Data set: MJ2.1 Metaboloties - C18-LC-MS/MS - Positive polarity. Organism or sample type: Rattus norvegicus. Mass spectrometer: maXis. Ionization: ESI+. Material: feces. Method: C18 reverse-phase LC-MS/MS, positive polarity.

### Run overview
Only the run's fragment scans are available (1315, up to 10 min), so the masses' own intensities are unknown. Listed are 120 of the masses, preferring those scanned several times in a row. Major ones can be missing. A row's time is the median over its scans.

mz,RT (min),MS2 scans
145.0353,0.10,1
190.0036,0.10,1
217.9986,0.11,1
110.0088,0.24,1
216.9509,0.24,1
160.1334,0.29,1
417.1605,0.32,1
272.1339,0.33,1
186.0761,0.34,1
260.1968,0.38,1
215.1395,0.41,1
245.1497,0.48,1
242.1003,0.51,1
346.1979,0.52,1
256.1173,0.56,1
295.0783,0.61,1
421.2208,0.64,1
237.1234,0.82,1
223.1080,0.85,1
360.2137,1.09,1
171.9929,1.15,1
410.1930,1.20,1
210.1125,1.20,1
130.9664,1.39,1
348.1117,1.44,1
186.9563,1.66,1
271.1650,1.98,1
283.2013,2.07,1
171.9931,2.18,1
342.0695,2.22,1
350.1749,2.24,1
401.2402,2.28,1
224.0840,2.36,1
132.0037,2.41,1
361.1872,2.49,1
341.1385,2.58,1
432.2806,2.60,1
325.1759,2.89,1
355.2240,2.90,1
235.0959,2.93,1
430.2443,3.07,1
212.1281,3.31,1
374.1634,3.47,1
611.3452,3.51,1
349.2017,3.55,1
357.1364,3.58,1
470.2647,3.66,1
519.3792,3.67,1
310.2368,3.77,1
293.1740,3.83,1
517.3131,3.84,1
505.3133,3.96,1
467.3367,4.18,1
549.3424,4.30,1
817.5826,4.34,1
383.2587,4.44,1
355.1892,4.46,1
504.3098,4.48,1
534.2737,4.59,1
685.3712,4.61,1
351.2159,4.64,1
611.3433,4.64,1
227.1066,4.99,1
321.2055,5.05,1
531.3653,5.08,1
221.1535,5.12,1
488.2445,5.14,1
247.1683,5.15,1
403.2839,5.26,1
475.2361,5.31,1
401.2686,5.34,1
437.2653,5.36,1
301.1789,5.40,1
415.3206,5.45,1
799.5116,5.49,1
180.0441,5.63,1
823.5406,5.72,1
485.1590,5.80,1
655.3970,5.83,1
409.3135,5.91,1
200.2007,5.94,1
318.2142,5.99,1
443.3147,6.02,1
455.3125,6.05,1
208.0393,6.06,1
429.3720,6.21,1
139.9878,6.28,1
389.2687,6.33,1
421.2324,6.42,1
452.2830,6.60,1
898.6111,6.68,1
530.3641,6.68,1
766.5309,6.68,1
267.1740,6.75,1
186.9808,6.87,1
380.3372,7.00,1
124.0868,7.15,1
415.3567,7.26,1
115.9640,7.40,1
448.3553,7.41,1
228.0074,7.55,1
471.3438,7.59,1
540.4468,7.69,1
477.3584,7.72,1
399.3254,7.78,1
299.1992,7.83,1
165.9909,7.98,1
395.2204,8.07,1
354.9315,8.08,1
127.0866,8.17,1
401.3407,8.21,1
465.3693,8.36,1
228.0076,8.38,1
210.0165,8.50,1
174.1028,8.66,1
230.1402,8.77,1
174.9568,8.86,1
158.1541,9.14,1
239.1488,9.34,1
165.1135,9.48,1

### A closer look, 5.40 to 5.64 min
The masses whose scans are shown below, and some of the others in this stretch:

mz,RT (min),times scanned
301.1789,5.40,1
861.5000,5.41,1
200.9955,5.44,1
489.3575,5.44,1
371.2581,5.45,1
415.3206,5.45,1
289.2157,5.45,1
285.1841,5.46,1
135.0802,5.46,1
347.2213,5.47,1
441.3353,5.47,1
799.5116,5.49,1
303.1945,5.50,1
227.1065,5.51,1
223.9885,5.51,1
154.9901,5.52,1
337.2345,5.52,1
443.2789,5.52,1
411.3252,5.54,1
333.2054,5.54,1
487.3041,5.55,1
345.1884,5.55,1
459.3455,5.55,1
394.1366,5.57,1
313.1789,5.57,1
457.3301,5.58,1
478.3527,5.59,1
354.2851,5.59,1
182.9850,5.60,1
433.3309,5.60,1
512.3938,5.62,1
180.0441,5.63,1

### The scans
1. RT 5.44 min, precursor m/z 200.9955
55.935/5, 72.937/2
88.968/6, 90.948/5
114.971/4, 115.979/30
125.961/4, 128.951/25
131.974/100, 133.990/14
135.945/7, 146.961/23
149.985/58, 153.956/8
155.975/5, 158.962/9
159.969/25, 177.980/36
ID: Reads as inorganic or metal-containing ion.

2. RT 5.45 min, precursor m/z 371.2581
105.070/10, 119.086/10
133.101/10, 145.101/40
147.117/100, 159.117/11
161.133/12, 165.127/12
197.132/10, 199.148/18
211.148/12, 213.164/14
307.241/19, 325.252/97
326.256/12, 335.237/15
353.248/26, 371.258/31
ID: The ion is C24H35O3+.
Assigned peaks: m/z 105.070 C8H9+; m/z 119.086 C9H11+; m/z 133.101 C10H13+; m/z 145.101 C11H13+; m/z 147.117 C11H15+; m/z 159.117 C12H15+; m/z 161.133 C12H17+; m/z 165.127 C11H17O+; m/z 197.132 C15H17+; m/z 199.148 C15H19+; m/z 211.148 C16H19+; m/z 213.164 C16H21+; m/z 307.241 C23H31+ loss of CH2O2 + H2O; m/z 325.252 C23H33O+ loss of CH2O2; m/z 335.237 C24H31O+ loss of 2 H2O; m/z 353.248 C24H33O2+ loss of H2O; m/z 371.258 C24H35O3+ precursor

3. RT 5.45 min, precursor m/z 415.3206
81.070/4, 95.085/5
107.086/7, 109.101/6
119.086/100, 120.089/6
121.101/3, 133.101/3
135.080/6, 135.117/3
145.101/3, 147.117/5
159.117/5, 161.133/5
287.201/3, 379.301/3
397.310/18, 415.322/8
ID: The ion is C27H43O3+.
Assigned peaks: m/z 95.085 C7H11+; m/z 107.086 C8H11+; m/z 109.101 C8H13+; m/z 119.086 C9H11+; m/z 135.080 C9H11O+; m/z 147.117 C11H15+; m/z 159.117 C12H15+; m/z 161.133 C12H17+; m/z 397.310 C27H41O2+ loss of H2O; m/z 415.322 C27H43O3+ precursor

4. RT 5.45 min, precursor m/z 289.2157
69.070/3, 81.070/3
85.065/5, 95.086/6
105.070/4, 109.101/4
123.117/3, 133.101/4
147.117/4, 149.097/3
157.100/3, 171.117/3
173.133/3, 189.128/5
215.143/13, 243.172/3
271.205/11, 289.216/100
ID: The ion is C19H29O2+.
Assigned peaks: m/z 69.070 C5H9+; m/z 81.070 C6H9+; m/z 85.065 C5H9O+; m/z 95.086 C7H11+; m/z 105.070 C8H9+; m/z 109.101 C8H13+; m/z 123.117 C9H15+; m/z 133.101 C10H13+; m/z 147.117 C11H15+; m/z 171.117 C13H15+; m/z 173.133 C13H17+; m/z 189.128 C13H17O+; m/z 215.143 C15H19O+ loss of C4H10O; m/z 271.205 C19H27O+ loss of H2O; m/z 289.216 C19H29O2+ precursor

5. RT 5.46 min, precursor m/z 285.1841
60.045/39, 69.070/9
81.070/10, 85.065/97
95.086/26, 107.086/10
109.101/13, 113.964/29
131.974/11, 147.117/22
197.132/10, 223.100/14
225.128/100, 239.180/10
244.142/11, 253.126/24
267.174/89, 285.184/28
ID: The ion is C19H25O2+.
Assigned peaks: m/z 69.070 C5H9+; m/z 81.070 C6H9+; m/z 85.065 C5H9O+; m/z 95.086 C7H11+; m/z 107.086 C8H11+; m/z 109.101 C8H13+; m/z 147.117 C11H15+; m/z 197.132 C15H17+ loss of C4H8O2; m/z 225.128 C16H17O+ loss of C3H8O; m/z 239.180 C18H23+ loss of CH2O2; m/z 267.174 C19H23O+ loss of H2O; m/z 285.184 C19H25O2+ precursor

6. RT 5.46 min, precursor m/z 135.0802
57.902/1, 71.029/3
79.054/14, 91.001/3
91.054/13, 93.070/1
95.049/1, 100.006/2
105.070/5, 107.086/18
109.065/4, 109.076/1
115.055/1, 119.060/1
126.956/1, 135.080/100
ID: The ion is C9H11O+.
Assigned peaks: m/z 79.054 C6H7+ loss of C3H4O; m/z 91.054 C7H7+ loss of C2H4O; m/z 93.070 C7H9+ loss of C2H2O; m/z 95.049 C6H7O+ loss of C3H4; m/z 105.070 C8H9+ loss of CH2O; m/z 107.086 C8H11+ loss of CO; m/z 109.065 C7H9O+ loss of C2H2; m/z 135.080 C9H11O+ precursor

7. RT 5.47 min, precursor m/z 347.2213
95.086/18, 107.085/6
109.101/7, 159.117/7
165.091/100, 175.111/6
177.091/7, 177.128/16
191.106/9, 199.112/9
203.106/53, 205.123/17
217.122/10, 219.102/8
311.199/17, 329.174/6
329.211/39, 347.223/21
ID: The ion is C21H31O4+.
Assigned peaks: m/z 95.086 C7H11+; m/z 107.085 C8H11+; m/z 109.101 C8H13+; m/z 159.117 C12H15+; m/z 165.091 C10H13O2+; m/z 175.111 C12H15O+; m/z 177.091 C11H13O2+; m/z 177.128 C12H17O+; m/z 191.106 C12H15O2+; m/z 199.112 C14H15O+; m/z 203.106 C13H15O2+; m/z 205.123 C13H17O2+; m/z 217.122 C14H17O2+; m/z 219.102 C13H15O3+; m/z 329.211 C21H29O3+ loss of H2O; m/z 347.223 C21H31O4+ precursor

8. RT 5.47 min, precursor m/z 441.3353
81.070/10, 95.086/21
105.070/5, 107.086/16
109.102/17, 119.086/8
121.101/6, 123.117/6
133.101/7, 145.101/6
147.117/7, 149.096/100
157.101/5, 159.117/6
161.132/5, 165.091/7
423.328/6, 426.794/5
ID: The ion is C29H45O3+.
Assigned peaks: m/z 81.070 C6H9+; m/z 95.086 C7H11+; m/z 105.070 C8H9+; m/z 107.086 C8H11+; m/z 109.102 C8H13+; m/z 119.086 C9H11+; m/z 121.101 C9H13+; m/z 123.117 C9H15+; m/z 133.101 C10H13+; m/z 145.101 C11H13+; m/z 147.117 C11H15+; m/z 149.096 C10H13O+; m/z 157.101 C12H13+; m/z 159.117 C12H15+; m/z 161.132 C12H17+; m/z 165.091 C10H13O2+

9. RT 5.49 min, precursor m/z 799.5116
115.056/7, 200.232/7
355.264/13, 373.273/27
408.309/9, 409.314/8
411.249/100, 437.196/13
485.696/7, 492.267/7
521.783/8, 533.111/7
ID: Best ion formula, uncertain: C48H72NaO8+.
Assigned peaks: m/z 355.264 C24H35O2+; m/z 411.249 C24H36NaO4+

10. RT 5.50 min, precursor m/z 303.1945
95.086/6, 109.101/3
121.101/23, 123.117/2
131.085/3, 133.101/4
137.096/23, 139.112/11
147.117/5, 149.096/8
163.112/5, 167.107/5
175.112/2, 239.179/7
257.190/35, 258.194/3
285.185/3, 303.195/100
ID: Ion C19H27O3+, likely [M+H]+ of C19H26O3; structure open.
Assigned peaks: m/z 95.086 C7H11+; m/z 109.101 C8H13+; m/z 121.101 C9H13+; m/z 123.117 C9H15+; m/z 131.085 C10H11+; m/z 133.101 C10H13+; m/z 137.096 C9H13O+; m/z 139.112 C9H15O+; m/z 147.117 C11H15+; m/z 149.096 C10H13O+; m/z 163.112 C11H15O+; m/z 167.107 C10H15O2+; m/z 175.112 C12H15O+; m/z 239.179 C18H23+ loss of CH2O2 + H2O; m/z 257.190 C18H25O+ loss of CH2O2; m/z 285.185 C19H25O2+ loss of H2O; m/z 303.195 C19H27O3+ precursor
Structure candidates for C19H26O3 [M+H]+, most likely first: CC1(C(=O)O)CCCC2(C)C3=CCC4CC3(CCC12)CC4=O: 0.14; CC12CCCC3(COC1=O)C1CCC4CC1(CCC23)CC4=O: 0.10; CC12CCCC3(OC1=O)C2CCC12CC(=O)C(CCC13C)C2: 0.05; something else: 0.71

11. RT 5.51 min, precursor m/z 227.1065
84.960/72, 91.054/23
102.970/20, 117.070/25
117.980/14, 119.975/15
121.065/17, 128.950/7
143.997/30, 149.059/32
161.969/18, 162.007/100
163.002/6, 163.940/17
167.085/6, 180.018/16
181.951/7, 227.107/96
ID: The ion is C15H15O2+. This scan alone may not settle the call. Much of the strong signal is not assigned to this ion.

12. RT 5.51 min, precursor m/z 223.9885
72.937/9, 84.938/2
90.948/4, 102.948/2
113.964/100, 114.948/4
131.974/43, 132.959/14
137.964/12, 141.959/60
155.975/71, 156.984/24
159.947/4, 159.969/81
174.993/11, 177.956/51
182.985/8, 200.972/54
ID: Reads as inorganic or metal-containing ion.

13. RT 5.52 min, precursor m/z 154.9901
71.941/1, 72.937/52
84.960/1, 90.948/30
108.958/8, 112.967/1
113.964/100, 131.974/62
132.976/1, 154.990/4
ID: Reads as inorganic or metal-containing ion.

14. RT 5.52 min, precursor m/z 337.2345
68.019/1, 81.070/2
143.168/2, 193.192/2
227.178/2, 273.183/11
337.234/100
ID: Best ion formula, uncertain: C18H34NaO4+.
Assigned peaks: m/z 81.070 C6H9+; m/z 337.234 C18H34NaO4+ precursor

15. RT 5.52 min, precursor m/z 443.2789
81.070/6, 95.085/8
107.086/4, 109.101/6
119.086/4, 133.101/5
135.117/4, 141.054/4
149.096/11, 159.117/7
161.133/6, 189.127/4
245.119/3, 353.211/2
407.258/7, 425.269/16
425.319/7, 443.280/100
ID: Best ion formula, uncertain: C27H39O5+. This scan alone may not settle the call.
Assigned peaks: m/z 81.070 C6H9+; m/z 95.085 C7H11+; m/z 107.086 C8H11+; m/z 109.101 C8H13+; m/z 119.086 C9H11+; m/z 133.101 C10H13+; m/z 135.117 C10H15+; m/z 141.054 C7H9O3+; m/z 149.096 C10H13O+; m/z 159.117 C12H15+; m/z 161.133 C12H17+; m/z 189.127 C13H17O+; m/z 353.211 C23H29O3+ loss of C4H10O2; m/z 407.258 C27H35O3+ loss of 2 H2O; m/z 425.269 C27H37O4+ loss of H2O; m/z 443.280 C27H39O5+ precursor

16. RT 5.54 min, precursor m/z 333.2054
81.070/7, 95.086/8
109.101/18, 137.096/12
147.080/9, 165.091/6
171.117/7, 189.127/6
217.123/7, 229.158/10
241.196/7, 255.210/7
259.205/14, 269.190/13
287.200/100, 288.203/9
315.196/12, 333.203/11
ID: Ion C20H29O4+, likely [M+H]+ of C20H28O4; structure open.
Assigned peaks: m/z 81.070 C6H9+; m/z 95.086 C7H11+; m/z 109.101 C8H13+; m/z 137.096 C9H13O+; m/z 147.080 C10H11O+; m/z 165.091 C10H13O2+; m/z 171.117 C13H15+; m/z 189.127 C13H17O+; m/z 217.123 C14H17O2+; m/z 229.158 C16H21O+; m/z 241.196 C18H25+ loss of C2H4O4; m/z 255.210 C19H27+ loss of CH2O4; m/z 259.205 C18H27O+ loss of C2H2O3; m/z 269.190 C19H25O+ loss of CH2O2 + H2O; m/z 287.200 C19H27O2+ loss of CH2O2; m/z 315.196 C20H27O3+ loss of H2O; m/z 333.203 C20H29O4+ precursor

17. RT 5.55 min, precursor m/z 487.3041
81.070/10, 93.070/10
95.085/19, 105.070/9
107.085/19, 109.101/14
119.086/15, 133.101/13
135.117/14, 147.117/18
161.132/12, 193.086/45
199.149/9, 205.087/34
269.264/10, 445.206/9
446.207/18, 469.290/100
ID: The ion is C29H43O6+.
Assigned peaks: m/z 81.070 C6H9+; m/z 93.070 C7H9+; m/z 95.085 C7H11+; m/z 105.070 C8H9+; m/z 107.085 C8H11+; m/z 109.101 C8H13+; m/z 119.086 C9H11+; m/z 133.101 C10H13+; m/z 135.117 C10H15+; m/z 147.117 C11H15+; m/z 161.132 C12H17+; m/z 193.086 C11H13O3+; m/z 199.149 C15H19+; m/z 205.087 C12H13O3+
Structure candidates for C29H42O6 [M+H]+, most likely first: Kendomycin, CC1=CC(C)CCC2OC(C3=C(O)C(=O)C(C)=C4OC(O)(C=C43)C(C)CC(C)C1)C(C)C(O)C2C: 0.12; something else: 0.88

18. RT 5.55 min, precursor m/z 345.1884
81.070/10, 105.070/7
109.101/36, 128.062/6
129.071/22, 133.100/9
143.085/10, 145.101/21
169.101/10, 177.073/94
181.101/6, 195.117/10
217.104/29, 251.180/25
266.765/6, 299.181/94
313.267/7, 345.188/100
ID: Ion C21H29O2S+, likely [M+H]+ of C21H28O2S; structure open.
Assigned peaks: m/z 81.070 C6H9+; m/z 105.070 C8H9+; m/z 109.101 C8H13+; m/z 129.071 C10H9+; m/z 133.100 C10H13+; m/z 143.085 C11H11+; m/z 145.101 C11H13+; m/z 169.101 C13H13+; m/z 177.073 C11H13S+; m/z 181.101 C14H13+; m/z 195.117 C15H15+; m/z 217.104 C14H17S+; m/z 251.180 C19H23+ loss of C2H6O2S; m/z 299.181 C20H27S+ loss of CH2O2; m/z 345.188 C21H29O2S+ precursor

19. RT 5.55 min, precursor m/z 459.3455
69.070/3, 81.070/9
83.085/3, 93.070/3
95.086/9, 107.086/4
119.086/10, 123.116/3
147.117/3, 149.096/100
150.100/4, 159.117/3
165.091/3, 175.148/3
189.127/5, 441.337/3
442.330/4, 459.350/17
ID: Best ion formula, uncertain: C29H47O4+. This scan alone may not settle the call.
Assigned peaks: m/z 81.070 C6H9+; m/z 95.086 C7H11+; m/z 119.086 C9H11+; m/z 149.096 C10H13O+; m/z 189.127 C13H17O+; m/z 459.350 C29H47O4+ precursor

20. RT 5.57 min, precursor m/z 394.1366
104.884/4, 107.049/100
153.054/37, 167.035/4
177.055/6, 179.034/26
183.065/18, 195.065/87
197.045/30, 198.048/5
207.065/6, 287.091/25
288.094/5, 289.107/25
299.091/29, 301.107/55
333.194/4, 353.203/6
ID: Ion C23H21O6+, likely [M+H]+ of C23H20O6; structure open. The selected precursor is its M+1 isotope peak.

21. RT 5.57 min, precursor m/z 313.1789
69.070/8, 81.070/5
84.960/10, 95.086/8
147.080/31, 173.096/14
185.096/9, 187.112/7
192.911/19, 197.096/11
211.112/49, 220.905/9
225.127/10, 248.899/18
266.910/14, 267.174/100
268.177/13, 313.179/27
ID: Precursor ion composition C20H25O3+; no structure assigned.
Assigned peaks: m/z 69.070 C5H9+; m/z 81.070 C6H9+; m/z 95.086 C7H11+; m/z 147.080 C10H11O+; m/z 173.096 C12H13O+; m/z 185.096 C13H13O+; m/z 187.112 C13H15O+; m/z 197.096 C14H13O+; m/z 211.112 C15H15O+; m/z 225.127 C16H17O+ loss of C4H8O2; m/z 267.174 C19H23O+ loss of CH2O2; m/z 313.179 C20H25O3+ precursor

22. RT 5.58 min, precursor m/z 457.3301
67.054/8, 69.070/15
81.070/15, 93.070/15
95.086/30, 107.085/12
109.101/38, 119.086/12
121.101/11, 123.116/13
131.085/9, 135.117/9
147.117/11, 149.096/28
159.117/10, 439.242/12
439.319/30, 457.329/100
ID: Best ion formula, uncertain: C29H45O4+.
Assigned peaks: m/z 67.054 C5H7+; m/z 69.070 C5H9+; m/z 81.070 C6H9+; m/z 93.070 C7H9+; m/z 95.086 C7H11+; m/z 107.085 C8H11+; m/z 109.101 C8H13+; m/z 119.086 C9H11+; m/z 121.101 C9H13+; m/z 123.116 C9H15+; m/z 131.085 C10H11+; m/z 135.117 C10H15+; m/z 147.117 C11H15+; m/z 149.096 C10H13O+; m/z 159.117 C12H15+; m/z 439.319 C29H43O3+ loss of H2O; m/z 457.329 C29H45O4+ precursor

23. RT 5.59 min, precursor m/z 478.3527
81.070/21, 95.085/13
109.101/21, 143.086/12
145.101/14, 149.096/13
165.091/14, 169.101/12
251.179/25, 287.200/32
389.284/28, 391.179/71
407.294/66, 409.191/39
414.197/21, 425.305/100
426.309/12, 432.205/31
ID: Ion C28H48NO5+, likely [M+NH4]+ of C28H44O5; structure open.
Assigned peaks: m/z 81.070 C6H9+; m/z 95.085 C7H11+; m/z 109.101 C8H13+; m/z 143.086 C11H11+; m/z 145.101 C11H13+; m/z 149.096 C10H13O+; m/z 165.091 C10H13O2+; m/z 169.101 C13H13+; m/z 251.179 C19H23+; m/z 287.200 C19H27O2+; m/z 389.284 C28H37O+; m/z 407.294 C28H39O2+; m/z 425.305 C28H41O3+ loss of 2 H2O + NH3

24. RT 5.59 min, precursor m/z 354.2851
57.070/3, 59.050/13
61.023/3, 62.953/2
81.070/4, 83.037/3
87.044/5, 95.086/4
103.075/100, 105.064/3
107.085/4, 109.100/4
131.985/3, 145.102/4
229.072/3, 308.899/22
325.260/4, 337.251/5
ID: Ion C17H40NO6+, likely [M+NH4]+ of C17H36O6; structure open. This scan alone may not settle the call.
Assigned peaks: m/z 59.050 C3H7O+; m/z 87.044 C4H7O2+; m/z 103.075 C5H11O2+; m/z 107.085 C8H11+
Structure candidates for C17H36O6 [M+NH4]+, most likely first: CCCCCCOCCOCCOCCOCCOCCOC: 0.11; something else: 0.89

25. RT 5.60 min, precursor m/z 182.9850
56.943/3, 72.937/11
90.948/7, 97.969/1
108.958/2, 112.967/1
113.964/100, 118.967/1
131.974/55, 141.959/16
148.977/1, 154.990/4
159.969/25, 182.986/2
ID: Reads as inorganic or metal-containing ion.

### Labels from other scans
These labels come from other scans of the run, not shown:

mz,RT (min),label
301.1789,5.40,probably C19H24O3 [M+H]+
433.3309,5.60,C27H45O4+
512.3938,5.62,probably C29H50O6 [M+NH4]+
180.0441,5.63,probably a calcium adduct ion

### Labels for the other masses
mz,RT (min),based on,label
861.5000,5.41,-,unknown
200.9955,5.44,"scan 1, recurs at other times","probably an inorganic or metal-containing ion (perhaps background, or a peak's tail)"
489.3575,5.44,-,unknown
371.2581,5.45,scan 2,C24H35O3+
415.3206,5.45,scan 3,C27H43O3+
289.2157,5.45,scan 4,C19H29O2+
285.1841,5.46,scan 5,C19H25O2+
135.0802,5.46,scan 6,C9H11O+
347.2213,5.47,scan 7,C21H31O4+
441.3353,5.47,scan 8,C29H45O3+
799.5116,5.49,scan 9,tentatively C48H72NaO8+
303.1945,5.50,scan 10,probably C19H26O3 [M+H]+
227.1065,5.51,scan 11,probably C15H15O2+ (the spectrum may be mixed)
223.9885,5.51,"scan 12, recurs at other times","probably an inorganic or metal-containing ion (perhaps background, or a peak's tail)"
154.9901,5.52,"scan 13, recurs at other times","probably an inorganic or metal-containing ion (perhaps background, or a peak's tail)"
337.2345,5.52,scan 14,tentatively C18H34NaO4+
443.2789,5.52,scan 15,tentatively C27H39O5+
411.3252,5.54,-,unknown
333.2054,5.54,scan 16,probably C20H28O4 [M+H]+
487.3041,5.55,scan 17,C29H43O6+
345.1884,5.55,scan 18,probably C21H28O2S [M+H]+
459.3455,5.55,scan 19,tentatively C29H47O4+
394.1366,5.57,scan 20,perhaps an isotope peak of C23H21O6+
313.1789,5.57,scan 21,C20H25O3+
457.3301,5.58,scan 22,tentatively C29H45O4+
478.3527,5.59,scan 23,probably C28H44O5 [M+NH4]+
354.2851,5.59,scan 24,probably C17H36O6 [M+NH4]+
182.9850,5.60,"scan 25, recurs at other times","probably an inorganic or metal-containing ion (perhaps background, or a peak's tail)"